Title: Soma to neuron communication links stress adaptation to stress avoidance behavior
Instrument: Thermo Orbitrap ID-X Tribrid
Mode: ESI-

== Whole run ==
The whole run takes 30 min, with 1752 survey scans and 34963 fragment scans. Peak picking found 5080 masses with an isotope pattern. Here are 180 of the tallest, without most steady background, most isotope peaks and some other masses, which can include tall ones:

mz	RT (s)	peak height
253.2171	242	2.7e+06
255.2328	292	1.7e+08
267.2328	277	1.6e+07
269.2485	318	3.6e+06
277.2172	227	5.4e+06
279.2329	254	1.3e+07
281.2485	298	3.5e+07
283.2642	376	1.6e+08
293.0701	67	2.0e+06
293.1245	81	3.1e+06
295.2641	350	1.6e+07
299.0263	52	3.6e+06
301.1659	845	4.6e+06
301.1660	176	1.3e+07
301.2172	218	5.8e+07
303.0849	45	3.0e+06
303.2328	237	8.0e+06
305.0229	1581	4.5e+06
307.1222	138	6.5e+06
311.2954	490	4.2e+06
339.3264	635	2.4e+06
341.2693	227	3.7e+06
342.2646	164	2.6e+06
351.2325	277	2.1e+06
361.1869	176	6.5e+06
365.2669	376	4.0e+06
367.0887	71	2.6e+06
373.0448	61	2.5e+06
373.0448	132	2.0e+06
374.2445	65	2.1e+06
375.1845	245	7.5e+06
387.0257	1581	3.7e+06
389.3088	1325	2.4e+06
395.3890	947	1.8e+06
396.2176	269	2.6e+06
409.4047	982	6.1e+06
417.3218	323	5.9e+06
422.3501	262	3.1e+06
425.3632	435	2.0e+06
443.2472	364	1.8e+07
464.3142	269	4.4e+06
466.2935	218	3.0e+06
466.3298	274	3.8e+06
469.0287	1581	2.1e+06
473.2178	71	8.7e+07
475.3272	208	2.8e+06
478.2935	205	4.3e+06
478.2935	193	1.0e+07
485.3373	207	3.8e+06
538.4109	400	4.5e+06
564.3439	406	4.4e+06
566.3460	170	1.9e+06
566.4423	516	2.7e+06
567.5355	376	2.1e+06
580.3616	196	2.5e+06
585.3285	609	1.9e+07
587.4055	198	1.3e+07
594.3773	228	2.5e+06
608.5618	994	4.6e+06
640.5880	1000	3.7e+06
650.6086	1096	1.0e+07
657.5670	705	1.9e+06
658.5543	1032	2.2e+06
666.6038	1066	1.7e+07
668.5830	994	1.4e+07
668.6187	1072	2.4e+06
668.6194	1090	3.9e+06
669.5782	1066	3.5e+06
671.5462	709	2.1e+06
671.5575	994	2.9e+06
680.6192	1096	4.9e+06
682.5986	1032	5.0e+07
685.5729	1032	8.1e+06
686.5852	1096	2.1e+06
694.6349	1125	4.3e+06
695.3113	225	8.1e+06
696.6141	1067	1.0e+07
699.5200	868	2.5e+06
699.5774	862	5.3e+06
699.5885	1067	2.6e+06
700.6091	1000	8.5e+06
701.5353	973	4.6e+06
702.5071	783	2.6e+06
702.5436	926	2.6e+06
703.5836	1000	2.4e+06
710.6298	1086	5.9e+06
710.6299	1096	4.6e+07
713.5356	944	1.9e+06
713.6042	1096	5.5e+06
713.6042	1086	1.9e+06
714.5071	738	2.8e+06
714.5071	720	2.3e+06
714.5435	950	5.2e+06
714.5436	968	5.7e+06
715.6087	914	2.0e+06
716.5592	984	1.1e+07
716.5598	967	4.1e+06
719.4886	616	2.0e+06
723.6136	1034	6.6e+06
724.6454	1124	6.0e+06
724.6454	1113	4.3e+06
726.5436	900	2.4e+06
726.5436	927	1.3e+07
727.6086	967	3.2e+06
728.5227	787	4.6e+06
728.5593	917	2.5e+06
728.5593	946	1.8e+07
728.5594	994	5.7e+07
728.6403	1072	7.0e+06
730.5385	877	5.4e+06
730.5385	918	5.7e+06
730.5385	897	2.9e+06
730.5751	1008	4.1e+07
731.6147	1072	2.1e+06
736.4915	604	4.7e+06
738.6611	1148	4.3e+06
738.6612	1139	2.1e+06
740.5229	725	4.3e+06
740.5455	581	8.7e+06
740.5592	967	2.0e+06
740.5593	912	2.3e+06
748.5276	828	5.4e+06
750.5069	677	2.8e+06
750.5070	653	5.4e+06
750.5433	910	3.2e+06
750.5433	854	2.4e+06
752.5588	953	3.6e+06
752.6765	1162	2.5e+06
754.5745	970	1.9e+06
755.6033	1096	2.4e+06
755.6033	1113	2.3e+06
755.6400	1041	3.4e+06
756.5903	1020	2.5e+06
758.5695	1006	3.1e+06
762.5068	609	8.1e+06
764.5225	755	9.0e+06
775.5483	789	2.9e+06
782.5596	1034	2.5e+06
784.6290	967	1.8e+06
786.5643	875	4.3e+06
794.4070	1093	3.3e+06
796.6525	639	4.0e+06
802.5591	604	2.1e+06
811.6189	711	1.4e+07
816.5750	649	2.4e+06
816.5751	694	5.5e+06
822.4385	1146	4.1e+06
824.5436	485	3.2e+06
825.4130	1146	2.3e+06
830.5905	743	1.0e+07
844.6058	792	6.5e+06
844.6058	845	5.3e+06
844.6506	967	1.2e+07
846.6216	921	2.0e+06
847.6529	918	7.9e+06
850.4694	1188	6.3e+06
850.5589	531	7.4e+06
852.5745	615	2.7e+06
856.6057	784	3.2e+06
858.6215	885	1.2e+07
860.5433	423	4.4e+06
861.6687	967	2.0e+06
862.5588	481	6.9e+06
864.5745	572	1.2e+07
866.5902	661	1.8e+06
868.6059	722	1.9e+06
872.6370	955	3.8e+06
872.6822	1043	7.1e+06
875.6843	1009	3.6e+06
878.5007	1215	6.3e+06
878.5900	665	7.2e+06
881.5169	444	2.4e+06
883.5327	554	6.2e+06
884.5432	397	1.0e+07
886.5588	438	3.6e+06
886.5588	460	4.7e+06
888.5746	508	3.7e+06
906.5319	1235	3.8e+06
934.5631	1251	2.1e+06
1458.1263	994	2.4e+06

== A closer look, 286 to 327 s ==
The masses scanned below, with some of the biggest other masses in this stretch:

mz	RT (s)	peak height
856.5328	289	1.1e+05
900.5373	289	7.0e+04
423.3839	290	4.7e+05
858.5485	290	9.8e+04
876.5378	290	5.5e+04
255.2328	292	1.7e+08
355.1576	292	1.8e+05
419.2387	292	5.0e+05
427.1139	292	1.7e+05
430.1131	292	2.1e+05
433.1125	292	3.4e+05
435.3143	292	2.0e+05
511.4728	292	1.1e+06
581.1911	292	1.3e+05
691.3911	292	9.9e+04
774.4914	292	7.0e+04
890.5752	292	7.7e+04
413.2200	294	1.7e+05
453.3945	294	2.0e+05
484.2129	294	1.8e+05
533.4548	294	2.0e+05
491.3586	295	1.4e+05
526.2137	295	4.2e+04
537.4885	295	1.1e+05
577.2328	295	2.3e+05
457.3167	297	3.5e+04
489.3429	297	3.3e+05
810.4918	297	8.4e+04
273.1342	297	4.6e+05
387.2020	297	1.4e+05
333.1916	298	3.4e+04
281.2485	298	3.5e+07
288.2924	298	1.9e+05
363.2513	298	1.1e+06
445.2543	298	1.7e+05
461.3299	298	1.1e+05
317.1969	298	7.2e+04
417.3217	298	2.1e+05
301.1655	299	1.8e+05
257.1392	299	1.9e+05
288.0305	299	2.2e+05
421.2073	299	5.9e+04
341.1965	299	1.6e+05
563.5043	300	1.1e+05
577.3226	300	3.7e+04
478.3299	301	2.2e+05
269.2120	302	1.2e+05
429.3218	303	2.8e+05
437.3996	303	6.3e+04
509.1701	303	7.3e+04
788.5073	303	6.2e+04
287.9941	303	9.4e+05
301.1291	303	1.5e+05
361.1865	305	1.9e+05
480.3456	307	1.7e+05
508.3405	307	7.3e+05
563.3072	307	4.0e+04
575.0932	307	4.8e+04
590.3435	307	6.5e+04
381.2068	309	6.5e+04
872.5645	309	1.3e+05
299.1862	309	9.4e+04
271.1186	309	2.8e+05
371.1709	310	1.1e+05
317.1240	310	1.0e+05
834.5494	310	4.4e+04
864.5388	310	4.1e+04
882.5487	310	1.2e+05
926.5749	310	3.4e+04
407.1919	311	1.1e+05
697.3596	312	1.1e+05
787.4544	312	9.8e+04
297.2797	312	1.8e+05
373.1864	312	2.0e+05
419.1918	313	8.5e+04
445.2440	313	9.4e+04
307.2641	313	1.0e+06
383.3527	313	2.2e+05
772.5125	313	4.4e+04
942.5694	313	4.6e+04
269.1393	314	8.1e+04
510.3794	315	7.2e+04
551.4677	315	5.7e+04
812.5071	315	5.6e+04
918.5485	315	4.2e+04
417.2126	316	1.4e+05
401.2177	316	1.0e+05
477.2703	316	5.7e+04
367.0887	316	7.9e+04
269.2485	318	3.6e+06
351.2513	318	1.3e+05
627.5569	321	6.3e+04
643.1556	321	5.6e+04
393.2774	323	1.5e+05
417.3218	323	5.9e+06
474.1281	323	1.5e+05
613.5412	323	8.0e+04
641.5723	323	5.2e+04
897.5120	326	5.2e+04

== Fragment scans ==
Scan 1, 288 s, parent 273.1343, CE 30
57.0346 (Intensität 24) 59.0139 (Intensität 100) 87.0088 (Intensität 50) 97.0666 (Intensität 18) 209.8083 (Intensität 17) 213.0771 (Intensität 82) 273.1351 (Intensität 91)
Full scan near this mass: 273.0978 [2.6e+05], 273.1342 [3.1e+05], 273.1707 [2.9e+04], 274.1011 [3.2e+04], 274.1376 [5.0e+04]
Composition C13H21O6-; not identified further.
Peak formulas, by exact mass: 57.0346 C3H5O-; 59.0139 C2H3O2-; 87.0088 C3H3O3-; 97.0666 C6H9O-; 213.0771 C10H13O5-; 273.1351 precursor

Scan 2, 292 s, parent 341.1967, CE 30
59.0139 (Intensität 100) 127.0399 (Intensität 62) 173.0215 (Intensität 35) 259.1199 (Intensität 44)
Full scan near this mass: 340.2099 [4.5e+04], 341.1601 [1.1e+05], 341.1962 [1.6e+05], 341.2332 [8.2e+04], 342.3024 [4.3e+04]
Composition C18H29O6-; not identified further.
Peak formulas, by exact mass: 59.0139 C2H3O2-; 127.0399 C6H7O3-

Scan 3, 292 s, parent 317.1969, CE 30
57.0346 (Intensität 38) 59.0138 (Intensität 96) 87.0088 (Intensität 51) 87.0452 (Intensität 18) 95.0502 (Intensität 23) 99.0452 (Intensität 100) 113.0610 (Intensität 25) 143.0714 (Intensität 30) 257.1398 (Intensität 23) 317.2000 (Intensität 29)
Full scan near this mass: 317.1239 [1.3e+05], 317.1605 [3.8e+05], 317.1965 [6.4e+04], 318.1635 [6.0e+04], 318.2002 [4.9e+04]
Formula: undetermined. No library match. The spectrum may be mixed.

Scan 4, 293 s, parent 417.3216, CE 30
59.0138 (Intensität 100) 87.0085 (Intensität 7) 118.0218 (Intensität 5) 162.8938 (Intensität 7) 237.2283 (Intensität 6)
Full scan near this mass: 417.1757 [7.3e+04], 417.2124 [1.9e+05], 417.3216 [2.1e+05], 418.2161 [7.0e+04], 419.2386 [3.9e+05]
Composition C23H45O6-; not identified further.
Peak formulas, by exact mass: 59.0138 C2H3O2-; 87.0085 C3H3O3-

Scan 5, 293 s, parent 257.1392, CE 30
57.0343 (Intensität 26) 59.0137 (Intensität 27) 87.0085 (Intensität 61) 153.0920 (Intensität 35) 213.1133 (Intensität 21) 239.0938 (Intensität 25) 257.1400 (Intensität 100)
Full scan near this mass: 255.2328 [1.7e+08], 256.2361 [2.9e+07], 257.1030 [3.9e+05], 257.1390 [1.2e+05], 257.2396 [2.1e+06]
Composition C13H21O5-; not identified further.
Peak formulas, by exact mass: 57.0343 C3H5O-; 59.0137 C2H3O2-; 87.0085 C3H3O3-; 153.0920 C9H13O2-; 213.1133 C11H17O4-; 257.1400 precursor

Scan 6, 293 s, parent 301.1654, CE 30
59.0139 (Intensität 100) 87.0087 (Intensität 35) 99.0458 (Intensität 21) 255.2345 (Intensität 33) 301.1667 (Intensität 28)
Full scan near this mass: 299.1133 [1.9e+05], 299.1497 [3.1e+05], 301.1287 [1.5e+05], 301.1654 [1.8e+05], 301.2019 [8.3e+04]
Composition C15H25O6-; not identified further.
Peak formulas, by exact mass: 59.0139 C2H3O2-; 87.0087 C3H3O3-; 99.0458 C5H7O2-; 301.1667 precursor

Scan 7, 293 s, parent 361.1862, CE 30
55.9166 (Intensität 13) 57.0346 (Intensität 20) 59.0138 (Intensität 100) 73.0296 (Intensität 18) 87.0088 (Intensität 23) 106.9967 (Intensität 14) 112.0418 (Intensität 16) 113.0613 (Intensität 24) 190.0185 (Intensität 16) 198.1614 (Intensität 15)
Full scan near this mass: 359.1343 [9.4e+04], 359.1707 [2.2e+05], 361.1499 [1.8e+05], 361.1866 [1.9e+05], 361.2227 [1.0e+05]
Composition C17H29O8-; not identified further.
Peak formulas, by exact mass: 57.0346 C3H5O-; 59.0138 C2H3O2-; 73.0296 C3H5O2-; 87.0088 C3H3O3-; 113.0613 C6H9O2-

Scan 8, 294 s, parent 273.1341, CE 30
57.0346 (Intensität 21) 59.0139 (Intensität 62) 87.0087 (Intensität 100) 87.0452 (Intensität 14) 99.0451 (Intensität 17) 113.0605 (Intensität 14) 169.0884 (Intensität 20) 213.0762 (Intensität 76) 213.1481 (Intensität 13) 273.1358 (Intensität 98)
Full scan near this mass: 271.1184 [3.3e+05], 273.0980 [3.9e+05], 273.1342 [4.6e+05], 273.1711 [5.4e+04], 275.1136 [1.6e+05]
Composition C13H21O6-; not identified further.
Peak formulas, by exact mass: 57.0346 C3H5O-; 59.0139 C2H3O2-; 87.0087 C3H3O3-; 87.0452 C4H7O2-; 99.0451 C5H7O2-; 113.0605 C6H9O2-; 213.0762 C10H13O5-; 273.1358 precursor

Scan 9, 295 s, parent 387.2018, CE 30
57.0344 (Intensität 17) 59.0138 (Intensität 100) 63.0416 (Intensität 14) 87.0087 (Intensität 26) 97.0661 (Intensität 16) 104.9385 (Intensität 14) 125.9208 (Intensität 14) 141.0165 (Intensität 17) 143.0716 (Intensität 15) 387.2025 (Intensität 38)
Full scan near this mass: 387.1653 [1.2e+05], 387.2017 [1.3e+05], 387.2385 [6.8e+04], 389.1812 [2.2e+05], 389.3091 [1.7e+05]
Composition C19H31O8-; not identified further.
Peak formulas, by exact mass: 57.0344 C3H5O-; 59.0138 C2H3O2-; 87.0087 C3H3O3-; 97.0661 C6H9O-; 143.0716 C7H11O3-; 387.2025 precursor

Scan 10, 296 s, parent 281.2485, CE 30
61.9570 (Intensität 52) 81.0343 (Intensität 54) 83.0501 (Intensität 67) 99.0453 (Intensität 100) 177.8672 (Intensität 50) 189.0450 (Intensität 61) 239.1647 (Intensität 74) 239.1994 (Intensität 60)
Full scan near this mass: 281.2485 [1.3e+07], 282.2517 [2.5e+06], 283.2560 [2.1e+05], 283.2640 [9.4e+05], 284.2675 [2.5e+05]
Tentatively the lipid FA 18:1 (C18H34O2, [M-H]-).

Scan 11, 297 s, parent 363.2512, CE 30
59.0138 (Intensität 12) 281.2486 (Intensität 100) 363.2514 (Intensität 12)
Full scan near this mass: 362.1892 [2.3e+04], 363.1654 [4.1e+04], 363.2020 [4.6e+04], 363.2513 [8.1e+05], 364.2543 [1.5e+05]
Comes out with scan 10, and together they fit one molecule, C18H34O2, as [M-H]- there and [M-H+CH3COONa]- here. The ion is then C20H36NaO4-.
Peak formulas, by exact mass: 59.0138 C2H3O2-; 281.2486 C18H33O2-; 363.2514 precursor

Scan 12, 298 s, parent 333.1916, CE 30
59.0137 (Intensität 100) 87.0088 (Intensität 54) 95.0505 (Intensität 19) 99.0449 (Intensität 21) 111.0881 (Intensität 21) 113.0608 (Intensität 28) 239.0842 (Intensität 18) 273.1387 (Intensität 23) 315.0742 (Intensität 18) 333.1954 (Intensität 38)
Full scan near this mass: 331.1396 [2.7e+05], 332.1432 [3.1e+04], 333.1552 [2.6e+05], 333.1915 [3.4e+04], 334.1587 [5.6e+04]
Composition C16H29O7-; not identified further. This ion alone may not settle the call.
Peak formulas, by exact mass: 59.0137 C2H3O2-; 87.0088 C3H3O3-; 95.0505 C6H7O-; 99.0449 C5H7O2-; 113.0608 C6H9O2-; 333.1954 precursor

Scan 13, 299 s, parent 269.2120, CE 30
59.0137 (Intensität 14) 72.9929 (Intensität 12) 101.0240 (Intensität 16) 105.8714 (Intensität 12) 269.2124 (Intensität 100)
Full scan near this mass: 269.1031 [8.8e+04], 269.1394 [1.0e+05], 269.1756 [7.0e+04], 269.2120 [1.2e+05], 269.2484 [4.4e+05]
Ion formula probably C16H29O3-. The spectrum may be mixed.
Peak formulas, by exact mass: 59.0137 C2H3O2-; 72.9929 C2HO3-; 101.0240 C4H5O3-; 269.2124 precursor

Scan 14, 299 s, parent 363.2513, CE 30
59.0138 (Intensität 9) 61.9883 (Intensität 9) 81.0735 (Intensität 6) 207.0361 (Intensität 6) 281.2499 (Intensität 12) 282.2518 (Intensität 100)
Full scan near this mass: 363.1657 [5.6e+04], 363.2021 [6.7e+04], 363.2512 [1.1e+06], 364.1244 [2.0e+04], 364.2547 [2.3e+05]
Appears at about the same time as scan 10, and the two masses fit one molecule, C18H34O2, as [M-H]- there and [M-H+CH3COONa]- here. That would make the ion C20H36NaO4-.

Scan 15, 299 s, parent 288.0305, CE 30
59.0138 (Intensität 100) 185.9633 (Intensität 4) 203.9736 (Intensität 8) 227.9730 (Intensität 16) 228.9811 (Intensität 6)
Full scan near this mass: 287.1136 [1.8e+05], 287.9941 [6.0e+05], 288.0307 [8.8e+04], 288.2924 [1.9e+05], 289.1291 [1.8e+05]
Tentative formulas, best first: C11H12Cl2N3O2-, score 0.80. If right, neutral C11H13Cl2N3O2, [M-H]-. If C11H12Cl2N3O2-: fragment formulas: 227.9730 C8H4Cl2N3O-, 203.9736 C6H4Cl2N3O-, 59.0138 C2H3O2-. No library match. The spectrum may be mixed.

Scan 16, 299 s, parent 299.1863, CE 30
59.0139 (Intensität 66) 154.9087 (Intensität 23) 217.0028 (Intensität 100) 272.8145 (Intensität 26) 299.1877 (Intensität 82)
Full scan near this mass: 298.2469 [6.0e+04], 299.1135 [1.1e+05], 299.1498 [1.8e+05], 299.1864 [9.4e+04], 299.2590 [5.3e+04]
Ion formula probably C16H27O5-. A better scan would help confirm this. The spectrum may be mixed.

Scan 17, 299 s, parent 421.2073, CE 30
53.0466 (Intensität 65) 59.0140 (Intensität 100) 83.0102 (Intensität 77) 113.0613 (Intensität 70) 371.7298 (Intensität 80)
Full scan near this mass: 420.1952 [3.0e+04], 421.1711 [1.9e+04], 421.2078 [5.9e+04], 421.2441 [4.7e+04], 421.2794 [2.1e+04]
Ion formula probably C19H33O10-. The spectrum may be mixed.

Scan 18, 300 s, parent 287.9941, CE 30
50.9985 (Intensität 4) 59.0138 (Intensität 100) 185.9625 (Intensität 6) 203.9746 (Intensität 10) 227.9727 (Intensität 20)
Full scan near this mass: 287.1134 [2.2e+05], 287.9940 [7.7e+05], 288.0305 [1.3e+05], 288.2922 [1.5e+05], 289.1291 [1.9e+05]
Neutral losses: C2H4O2 to 227.9727. Tentative formulas, best first: C8H8N3O5P2-, score 0.41. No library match.

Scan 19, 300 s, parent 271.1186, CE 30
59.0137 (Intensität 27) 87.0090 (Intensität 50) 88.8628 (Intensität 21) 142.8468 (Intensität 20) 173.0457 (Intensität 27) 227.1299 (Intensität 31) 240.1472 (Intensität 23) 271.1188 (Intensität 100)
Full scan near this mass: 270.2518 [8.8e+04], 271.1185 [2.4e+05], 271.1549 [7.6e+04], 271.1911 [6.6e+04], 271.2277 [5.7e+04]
Composition C13H19O6-; not identified further. A better scan would help confirm this. The spectrum may be mixed.
Peak formulas, by exact mass: 59.0137 C2H3O2-; 87.0090 C3H3O3-; 173.0457 C7H9O5-; 271.1188 precursor

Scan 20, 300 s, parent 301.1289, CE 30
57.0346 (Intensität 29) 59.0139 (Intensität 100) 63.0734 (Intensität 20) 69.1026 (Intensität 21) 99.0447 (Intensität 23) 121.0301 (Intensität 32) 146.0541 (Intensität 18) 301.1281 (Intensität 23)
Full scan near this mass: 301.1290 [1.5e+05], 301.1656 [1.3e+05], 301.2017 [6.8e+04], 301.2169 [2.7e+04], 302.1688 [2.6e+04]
Ion formula probably C14H21O7-. The spectrum may be mixed.
Peak formulas, by exact mass: 57.0346 C3H5O-; 59.0139 C2H3O2-; 99.0447 C5H7O2-; 121.0301 C7H5O2-; 301.1281 precursor

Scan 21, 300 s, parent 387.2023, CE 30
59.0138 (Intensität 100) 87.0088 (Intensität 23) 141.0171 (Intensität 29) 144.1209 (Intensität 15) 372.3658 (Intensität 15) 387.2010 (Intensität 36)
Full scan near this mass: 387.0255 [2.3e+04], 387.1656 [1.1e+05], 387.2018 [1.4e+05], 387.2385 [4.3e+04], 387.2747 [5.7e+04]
Ion formula probably C19H31O8-. The spectrum may be mixed.
Peak formulas, by exact mass: 59.0138 C2H3O2-; 87.0088 C3H3O3-; 387.2010 precursor

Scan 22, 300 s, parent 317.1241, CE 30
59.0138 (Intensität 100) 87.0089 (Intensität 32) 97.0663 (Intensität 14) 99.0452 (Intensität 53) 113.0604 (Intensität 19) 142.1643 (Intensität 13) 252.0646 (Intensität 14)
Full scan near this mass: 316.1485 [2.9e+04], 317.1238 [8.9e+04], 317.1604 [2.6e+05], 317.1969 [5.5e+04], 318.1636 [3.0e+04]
Composition C14H21O8-; not identified further. A better scan would help confirm this. The spectrum may be mixed.
Peak formulas, by exact mass: 59.0138 C2H3O2-; 87.0089 C3H3O3-; 97.0663 C6H9O-; 99.0452 C5H7O2-; 113.0604 C6H9O2-; 252.0646 C12H12O6-•

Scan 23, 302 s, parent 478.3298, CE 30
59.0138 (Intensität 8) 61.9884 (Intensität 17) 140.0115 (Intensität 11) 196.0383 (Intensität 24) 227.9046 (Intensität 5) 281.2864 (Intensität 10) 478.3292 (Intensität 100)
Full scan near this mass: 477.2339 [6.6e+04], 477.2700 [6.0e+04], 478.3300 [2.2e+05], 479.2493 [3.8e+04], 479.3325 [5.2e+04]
Composition C24H49NO6P-; not identified further. Class: Glycerophospholipids.
Peak formulas, by exact mass: 59.0138 C2H3O2-; 140.0115 C2H7NO4P-; 196.0383 C5H11NO5P-; 478.3292 precursor

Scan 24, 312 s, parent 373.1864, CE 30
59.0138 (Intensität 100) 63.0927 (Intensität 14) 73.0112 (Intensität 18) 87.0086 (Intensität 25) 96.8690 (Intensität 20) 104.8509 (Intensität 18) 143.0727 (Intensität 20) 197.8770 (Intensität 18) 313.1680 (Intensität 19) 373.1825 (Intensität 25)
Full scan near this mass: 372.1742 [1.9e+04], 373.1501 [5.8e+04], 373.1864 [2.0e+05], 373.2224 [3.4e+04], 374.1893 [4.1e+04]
Composition C18H29O8-; not identified further. A better scan would help confirm this.

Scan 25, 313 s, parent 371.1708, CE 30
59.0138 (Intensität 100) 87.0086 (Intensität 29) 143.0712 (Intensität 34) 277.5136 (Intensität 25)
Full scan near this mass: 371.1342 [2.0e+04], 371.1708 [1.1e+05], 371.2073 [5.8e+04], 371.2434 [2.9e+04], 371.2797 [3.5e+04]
Composition C18H27O8-; not identified further. The spectrum may be mixed.
Peak formulas, by exact mass: 59.0138 C2H3O2-; 87.0086 C3H3O3-; 143.0712 C7H11O3-

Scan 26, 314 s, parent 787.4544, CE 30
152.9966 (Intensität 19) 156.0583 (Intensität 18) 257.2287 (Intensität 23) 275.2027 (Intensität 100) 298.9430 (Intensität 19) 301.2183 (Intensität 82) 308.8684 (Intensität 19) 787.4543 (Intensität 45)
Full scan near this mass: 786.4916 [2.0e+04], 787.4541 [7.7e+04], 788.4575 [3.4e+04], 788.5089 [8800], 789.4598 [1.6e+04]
Fragments are those of a phosphatidylglycerol (or its isomer BMP). Mass fits PG 18:4_20:5, C44H69O10P, as [M-H]-.
Peak formulas, by exact mass: 152.9966 C3H6O5P-; 156.0583 C11H8O-•; 787.4543 precursor

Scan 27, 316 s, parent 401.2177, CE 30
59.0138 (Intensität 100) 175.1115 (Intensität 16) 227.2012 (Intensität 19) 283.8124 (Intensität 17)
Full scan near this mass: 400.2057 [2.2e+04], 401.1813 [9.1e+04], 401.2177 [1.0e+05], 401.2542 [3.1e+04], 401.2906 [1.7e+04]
Ion formula probably C20H33O8-. The spectrum may be mixed.
Peak formulas, by exact mass: 59.0138 C2H3O2-; 227.2012 C14H27O2-

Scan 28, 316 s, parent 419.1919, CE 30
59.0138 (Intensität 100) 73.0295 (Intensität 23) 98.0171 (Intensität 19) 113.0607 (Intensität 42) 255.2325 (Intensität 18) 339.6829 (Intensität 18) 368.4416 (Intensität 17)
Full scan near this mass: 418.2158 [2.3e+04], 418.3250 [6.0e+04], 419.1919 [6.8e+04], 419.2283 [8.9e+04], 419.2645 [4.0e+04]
Ion formula probably C19H31O10-. The spectrum may be mixed.
Peak formulas, by exact mass: 59.0138 C2H3O2-; 73.0295 C3H5O2-; 113.0607 C6H9O2-

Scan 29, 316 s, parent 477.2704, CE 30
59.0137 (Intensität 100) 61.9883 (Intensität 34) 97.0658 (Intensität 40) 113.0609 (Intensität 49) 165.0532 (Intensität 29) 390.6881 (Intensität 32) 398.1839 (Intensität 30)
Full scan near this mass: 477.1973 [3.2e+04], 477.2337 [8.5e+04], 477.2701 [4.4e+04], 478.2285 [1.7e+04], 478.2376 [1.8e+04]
Ion formula probably C23H41O10-. This ion alone may not settle the call. The spectrum may be mixed.
Peak formulas, by exact mass: 59.0137 C2H3O2-; 97.0658 C6H9O-; 113.0609 C6H9O2-

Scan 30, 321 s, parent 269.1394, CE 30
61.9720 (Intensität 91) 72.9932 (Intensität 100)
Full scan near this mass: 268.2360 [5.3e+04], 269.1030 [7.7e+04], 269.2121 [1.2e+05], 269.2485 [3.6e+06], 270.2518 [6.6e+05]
Ion formula probably C14H21O5-. A better scan would help confirm this. The spectrum may be mixed.
Peak formulas, by exact mass: 72.9932 C2HO3-

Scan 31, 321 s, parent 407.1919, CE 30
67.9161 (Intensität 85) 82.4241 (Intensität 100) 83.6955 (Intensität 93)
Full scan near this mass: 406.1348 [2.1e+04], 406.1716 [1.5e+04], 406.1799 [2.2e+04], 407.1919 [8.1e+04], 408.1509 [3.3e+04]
Ion formula probably C18H31O10-. A better scan would help confirm this. Some main peaks are unassigned, so the spectrum may be mixed.

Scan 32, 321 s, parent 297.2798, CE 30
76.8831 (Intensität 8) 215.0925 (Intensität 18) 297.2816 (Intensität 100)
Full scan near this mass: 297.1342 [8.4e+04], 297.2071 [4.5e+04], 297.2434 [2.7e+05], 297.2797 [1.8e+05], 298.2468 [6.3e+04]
Composition C19H37O2-; not identified further. A better scan would help confirm this. The spectrum may be mixed.

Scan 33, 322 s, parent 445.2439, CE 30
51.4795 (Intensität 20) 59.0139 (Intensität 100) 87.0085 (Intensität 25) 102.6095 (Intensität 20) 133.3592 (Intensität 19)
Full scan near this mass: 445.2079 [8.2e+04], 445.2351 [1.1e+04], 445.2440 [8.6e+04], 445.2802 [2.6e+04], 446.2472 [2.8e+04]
Ion formula probably C22H37O9-. The spectrum may be mixed.
Peak formulas, by exact mass: 59.0139 C2H3O2-; 87.0085 C3H3O3-

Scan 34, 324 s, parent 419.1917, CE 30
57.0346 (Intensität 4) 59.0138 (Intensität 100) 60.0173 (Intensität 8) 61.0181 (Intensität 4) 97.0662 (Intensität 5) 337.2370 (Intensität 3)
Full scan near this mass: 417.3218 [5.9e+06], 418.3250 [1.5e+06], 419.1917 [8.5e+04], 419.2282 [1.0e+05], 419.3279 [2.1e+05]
Composition C19H31O10-; not identified further. A better scan would help confirm this. The spectrum may be mixed.
Peak formulas, by exact mass: 59.0138 C2H3O2-; 97.0662 C6H9O-

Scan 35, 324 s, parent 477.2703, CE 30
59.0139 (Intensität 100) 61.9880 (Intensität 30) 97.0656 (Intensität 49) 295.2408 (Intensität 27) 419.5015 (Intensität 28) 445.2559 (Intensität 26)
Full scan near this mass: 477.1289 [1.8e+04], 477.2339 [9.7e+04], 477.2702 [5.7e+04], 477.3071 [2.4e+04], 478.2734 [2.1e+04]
Ion formula probably C23H41O10-. A better scan would help confirm this. The spectrum may be mixed.
Peak formulas, by exact mass: 59.0139 C2H3O2-; 97.0656 C6H9O-

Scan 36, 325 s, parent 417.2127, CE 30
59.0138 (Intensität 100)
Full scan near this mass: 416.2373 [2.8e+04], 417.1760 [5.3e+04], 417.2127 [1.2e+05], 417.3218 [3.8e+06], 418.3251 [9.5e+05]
Composition C20H33O9-; not identified further. A better scan would help confirm this. The spectrum may be mixed.
Peak formulas, by exact mass: 59.0138 C2H3O2-

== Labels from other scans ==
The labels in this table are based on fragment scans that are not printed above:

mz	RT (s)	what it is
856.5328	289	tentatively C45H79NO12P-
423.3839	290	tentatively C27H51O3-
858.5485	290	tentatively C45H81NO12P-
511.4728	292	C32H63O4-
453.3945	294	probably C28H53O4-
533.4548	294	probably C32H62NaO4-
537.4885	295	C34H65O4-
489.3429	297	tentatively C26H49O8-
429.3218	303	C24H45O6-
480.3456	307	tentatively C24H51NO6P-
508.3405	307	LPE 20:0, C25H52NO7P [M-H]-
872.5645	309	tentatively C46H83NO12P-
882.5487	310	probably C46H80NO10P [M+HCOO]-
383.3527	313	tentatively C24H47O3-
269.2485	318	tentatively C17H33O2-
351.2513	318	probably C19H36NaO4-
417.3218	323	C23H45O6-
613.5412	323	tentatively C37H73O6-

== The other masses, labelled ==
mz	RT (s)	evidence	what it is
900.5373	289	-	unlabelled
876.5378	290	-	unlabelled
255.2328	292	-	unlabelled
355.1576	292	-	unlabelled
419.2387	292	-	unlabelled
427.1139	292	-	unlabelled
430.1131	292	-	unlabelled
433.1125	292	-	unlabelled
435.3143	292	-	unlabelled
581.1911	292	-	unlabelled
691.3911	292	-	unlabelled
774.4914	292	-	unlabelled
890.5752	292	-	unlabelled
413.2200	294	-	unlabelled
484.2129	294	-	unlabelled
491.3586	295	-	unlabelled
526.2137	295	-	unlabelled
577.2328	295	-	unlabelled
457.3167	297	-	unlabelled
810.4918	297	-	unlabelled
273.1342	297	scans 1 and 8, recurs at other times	C13H21O6- (perhaps background, or a peak's tail)
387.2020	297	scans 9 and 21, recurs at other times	C19H31O8- (perhaps background, or a peak's tail)
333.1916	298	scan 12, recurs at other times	probably C16H29O7- (perhaps background, or a peak's tail)
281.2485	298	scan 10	tentatively FA 18:1, C18H34O2 [M-H]-
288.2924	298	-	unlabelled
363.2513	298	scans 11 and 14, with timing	probably [M-H+CH3COONa]- of the molecule that gives 281.2485 (tentatively FA 18:1)
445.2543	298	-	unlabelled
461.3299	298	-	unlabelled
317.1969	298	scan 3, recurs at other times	unlabelled (perhaps background, or a peak's tail)
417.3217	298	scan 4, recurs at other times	C23H45O6- (perhaps background, or a peak's tail)
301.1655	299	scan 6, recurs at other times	C15H25O6- (perhaps background, or a peak's tail)
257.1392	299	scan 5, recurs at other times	C13H21O5- (perhaps background, or a peak's tail)
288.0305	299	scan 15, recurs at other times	unlabelled (perhaps background, or a peak's tail)
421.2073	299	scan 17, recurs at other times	tentatively C19H33O10- (the spectrum may be mixed) (perhaps background, or a peak's tail)
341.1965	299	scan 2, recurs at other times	C18H29O6- (perhaps background, or a peak's tail)
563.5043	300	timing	probably [2M-H]- of the molecule that gives 281.2485 (tentatively FA 18:1)
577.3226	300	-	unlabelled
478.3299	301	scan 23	C24H49NO6P-
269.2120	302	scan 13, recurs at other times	tentatively C16H29O3- (the spectrum may be mixed) (perhaps background, or a peak's tail)
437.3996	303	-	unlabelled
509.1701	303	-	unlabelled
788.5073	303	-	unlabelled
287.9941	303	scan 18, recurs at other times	unlabelled (perhaps background, or a peak's tail)
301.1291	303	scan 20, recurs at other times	tentatively C14H21O7- (the spectrum may be mixed) (perhaps background, or a peak's tail)
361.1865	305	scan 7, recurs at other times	C17H29O8- (perhaps background, or a peak's tail)
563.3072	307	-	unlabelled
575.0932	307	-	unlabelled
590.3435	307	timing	probably [M-H+CH3COONa]- of the molecule that gives 508.3405 (LPE 20:0)
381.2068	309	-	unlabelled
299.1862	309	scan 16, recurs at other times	tentatively C16H27O5- (the spectrum may be mixed) (perhaps background, or a peak's tail)
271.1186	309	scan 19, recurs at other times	probably C13H19O6- (the spectrum may be mixed) (perhaps background, or a peak's tail)
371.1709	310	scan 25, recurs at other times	C18H27O8- (the spectrum may be mixed) (perhaps background, or a peak's tail)
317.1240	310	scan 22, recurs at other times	probably C14H21O8- (the spectrum may be mixed) (perhaps background, or a peak's tail)
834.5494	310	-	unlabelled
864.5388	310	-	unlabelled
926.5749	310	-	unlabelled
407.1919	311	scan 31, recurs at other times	tentatively C18H31O10- (the spectrum may be mixed) (perhaps background, or a peak's tail)
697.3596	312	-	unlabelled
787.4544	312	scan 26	PG 18:4_20:5 or its isomer BMP, C44H69O10P [M-H]-
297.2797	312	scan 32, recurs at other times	probably C19H37O2- (the spectrum may be mixed) (perhaps background, or a peak's tail)
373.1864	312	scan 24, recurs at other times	probably C18H29O8- (perhaps background, or a peak's tail)
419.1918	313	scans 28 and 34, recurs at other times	tentatively C19H31O10- (the spectrum may be mixed) (perhaps background, or a peak's tail)
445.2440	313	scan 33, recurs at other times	tentatively C22H37O9- (the spectrum may be mixed) (perhaps background, or a peak's tail)
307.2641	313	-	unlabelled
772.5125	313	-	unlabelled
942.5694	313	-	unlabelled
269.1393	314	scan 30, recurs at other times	tentatively C14H21O5- (the spectrum may be mixed) (perhaps background, or a peak's tail)
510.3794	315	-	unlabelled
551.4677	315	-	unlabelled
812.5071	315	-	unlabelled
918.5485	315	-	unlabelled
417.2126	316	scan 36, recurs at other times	probably C20H33O9- (the spectrum may be mixed) (perhaps background, or a peak's tail)
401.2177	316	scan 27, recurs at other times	tentatively C20H33O8- (the spectrum may be mixed) (perhaps background, or a peak's tail)
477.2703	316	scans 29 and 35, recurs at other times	tentatively C23H41O10- (the spectrum may be mixed) (perhaps background, or a peak's tail)
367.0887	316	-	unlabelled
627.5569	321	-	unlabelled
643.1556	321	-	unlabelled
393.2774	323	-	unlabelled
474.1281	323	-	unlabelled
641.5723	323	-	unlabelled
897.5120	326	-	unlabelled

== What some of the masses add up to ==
- At 298 s, 3 masses probably come from one molecule, tentatively FA 18:1 (C18H34O2): 281.2485 [M-H]-, 363.2513 [M-H+CH3COONa]- and 563.5043 [2M-H]-.
- At 307 s, 2 masses probably come from one molecule, LPE 20:0 (C25H52NO7P): 508.3405 [M-H]- and 590.3435 [M-H+CH3COONa]-.